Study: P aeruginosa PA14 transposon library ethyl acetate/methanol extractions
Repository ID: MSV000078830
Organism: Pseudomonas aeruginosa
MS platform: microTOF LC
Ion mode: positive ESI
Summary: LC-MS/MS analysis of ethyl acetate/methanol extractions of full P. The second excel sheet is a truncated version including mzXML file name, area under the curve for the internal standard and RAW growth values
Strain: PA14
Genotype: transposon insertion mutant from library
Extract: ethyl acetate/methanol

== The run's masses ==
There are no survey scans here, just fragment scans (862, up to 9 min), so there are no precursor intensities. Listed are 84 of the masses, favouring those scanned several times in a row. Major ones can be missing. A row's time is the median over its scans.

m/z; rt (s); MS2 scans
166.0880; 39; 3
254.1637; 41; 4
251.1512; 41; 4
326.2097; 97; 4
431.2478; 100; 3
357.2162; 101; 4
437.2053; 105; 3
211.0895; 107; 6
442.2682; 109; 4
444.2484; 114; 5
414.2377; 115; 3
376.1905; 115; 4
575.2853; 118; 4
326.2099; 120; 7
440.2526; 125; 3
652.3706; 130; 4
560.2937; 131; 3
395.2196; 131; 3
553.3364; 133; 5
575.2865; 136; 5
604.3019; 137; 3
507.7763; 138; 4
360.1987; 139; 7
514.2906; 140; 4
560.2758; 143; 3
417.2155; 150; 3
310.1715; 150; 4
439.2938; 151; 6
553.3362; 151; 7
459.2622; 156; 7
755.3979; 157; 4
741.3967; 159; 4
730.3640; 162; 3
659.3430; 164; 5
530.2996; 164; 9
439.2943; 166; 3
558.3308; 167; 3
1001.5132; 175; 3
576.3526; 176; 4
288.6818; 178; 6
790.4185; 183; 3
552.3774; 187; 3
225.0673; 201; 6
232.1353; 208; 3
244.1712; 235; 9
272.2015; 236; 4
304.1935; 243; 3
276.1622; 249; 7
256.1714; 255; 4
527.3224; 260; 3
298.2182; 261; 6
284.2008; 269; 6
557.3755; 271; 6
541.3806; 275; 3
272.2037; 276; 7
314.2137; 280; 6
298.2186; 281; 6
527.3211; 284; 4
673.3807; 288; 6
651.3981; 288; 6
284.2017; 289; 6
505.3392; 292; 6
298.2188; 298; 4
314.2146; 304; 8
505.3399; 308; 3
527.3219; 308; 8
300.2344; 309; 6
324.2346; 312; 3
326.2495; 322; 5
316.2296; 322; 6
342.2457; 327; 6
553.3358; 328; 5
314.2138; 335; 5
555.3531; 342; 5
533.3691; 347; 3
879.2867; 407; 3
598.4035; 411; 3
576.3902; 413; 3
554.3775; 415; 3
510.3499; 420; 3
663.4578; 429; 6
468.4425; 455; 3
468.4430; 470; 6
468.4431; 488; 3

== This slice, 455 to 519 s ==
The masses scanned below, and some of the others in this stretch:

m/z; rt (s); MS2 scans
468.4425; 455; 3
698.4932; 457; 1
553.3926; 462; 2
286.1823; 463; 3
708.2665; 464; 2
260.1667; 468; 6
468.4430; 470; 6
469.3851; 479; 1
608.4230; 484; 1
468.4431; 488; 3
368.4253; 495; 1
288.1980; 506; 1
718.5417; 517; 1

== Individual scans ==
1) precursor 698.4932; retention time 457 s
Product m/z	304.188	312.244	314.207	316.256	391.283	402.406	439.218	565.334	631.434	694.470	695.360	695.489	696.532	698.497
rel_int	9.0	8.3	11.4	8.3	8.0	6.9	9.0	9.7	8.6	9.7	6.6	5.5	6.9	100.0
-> Ion formula probably C42H69NO5P+. Another ion of the same compound would help confirm this.

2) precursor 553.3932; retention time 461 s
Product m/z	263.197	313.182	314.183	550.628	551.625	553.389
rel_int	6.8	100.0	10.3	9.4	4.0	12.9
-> Likely formula C30H58O5S ([M+Na]+, ion C30H58NaO5S+).
Possible structures for C30H58O5S [M+Na]+ (probability):
  Didodecyl 3,3'-sulphinylbispropionate, CCCCCCCCCCCCOC(=O)CC[S+]([O-])CCC(=O)OCCCCCCCCCCCC: 0.37
  none of these: 0.63
Assigned peaks:
  553.389 C30H58NaO5S+ precursor
  263.197 C15H28NaO2+

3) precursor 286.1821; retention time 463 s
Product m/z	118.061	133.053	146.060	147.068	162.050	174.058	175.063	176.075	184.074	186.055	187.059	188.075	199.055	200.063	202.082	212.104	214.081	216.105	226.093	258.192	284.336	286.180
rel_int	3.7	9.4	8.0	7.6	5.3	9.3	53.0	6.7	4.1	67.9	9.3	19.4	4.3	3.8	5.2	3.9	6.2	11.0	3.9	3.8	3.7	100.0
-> Likely formula C18H23NO2 ([M+H]+, ion C18H24NO2+).
Possible structures for C18H23NO2 [M+H]+ (probability):
  1-hydroxy-2-(non-1-en-1-yl)quinolin-4-one, CCCCCCCC=Cc1cc(=O)c2ccccc2n1O: 0.21
  1-hydroxy-2-[(E)-non-2-enyl]quinolin-4-one, CCCCCCC=CCc1cc(=O)c2ccccc2n1O: 0.16
  none of these: 0.63
Assigned peaks:
  286.180 C18H24NO2+ precursor
  186.055 C11H8NO2+ (loss of C7H16)
  146.060 C9H8NO+ (loss of C9H16O)

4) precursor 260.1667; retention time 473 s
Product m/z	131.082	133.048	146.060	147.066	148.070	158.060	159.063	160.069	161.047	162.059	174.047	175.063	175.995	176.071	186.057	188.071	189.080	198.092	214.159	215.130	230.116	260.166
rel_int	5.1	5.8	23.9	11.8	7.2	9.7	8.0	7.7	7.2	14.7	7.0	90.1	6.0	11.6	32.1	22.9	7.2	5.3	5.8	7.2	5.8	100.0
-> Tentatively 2-heptyl-3-hydroxy-4(1H)-Quinolone, CCCCCCCc1nc2ccccc2c(O)c1O (C16H21NO2, [M+H]+).
Possible structures for C16H21NO2 [M+H]+ (probability):
  2-heptyl-3-hydroxy-4(1H)-Quinolone, CCCCCCCc1nc2ccccc2c(O)c1O: 0.51
  none of these: 0.49
Assigned peaks:
  260.166 C16H22NO2+ precursor
  230.116 C14H16NO2+ (loss of C2H6)
  214.159 C15H20N+ (loss of CH2O2)
  198.092 C13H12NO+
  188.071 C11H10NO2+ (loss of C5H12)
  176.071 C10H10NO2+ (loss of C6H12)
  158.060 C10H8NO+ (loss of C6H14O)
  146.060 C9H8NO+ (loss of C7H14O)

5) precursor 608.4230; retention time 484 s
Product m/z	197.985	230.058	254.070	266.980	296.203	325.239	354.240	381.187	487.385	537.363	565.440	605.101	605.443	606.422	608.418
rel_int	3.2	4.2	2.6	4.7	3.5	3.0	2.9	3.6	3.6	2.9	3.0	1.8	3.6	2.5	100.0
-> Ion formula probably C36H60NNaO3P+. Another ion of the same compound would help confirm this.

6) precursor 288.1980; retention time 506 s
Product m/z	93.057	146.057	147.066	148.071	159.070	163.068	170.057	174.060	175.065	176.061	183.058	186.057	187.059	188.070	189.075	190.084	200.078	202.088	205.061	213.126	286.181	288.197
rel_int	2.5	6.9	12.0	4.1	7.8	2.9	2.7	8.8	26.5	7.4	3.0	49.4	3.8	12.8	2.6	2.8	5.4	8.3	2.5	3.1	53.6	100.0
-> The ion is C18H26NO2+.

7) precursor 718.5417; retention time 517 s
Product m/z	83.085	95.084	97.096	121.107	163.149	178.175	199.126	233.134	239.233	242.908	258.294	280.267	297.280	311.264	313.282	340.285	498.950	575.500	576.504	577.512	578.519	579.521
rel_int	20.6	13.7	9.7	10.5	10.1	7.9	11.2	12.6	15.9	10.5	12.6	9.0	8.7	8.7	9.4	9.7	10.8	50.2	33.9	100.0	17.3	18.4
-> Ion formula probably C39H77NO8P+. Likely class: Glycerophospholipids.
Assigned peaks:
  340.285 C20H38NO3+
  297.280 C19H37O2+
  233.134 C18H17+
  163.149 C12H19+
  95.084 C7H11+
  83.085 C6H11+

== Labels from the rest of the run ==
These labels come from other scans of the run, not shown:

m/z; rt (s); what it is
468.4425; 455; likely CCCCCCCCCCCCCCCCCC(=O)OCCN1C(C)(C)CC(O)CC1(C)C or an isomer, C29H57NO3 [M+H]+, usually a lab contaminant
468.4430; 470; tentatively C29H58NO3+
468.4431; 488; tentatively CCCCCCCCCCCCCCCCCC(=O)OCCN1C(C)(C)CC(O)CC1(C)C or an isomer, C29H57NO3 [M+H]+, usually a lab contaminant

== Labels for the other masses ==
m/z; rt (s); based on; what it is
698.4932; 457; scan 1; tentatively C42H69NO5P+
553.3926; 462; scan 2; probably C30H58O5S [M+Na]+
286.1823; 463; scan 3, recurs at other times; probably C18H23NO2 [M+H]+ (perhaps background, or a peak's tail)
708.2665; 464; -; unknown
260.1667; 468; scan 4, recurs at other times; tentatively 2-heptyl-3-hydroxy-4(1H)-Quinolone, C16H21NO2 [M+H]+ (perhaps background, or a peak's tail)
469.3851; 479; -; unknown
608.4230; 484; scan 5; tentatively C36H60NNaO3P+
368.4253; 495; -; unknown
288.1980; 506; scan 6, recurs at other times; probably C18H26NO2+ (perhaps background, or a peak's tail)
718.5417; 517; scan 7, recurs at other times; tentatively C39H77NO8P+ (perhaps background, or a peak's tail)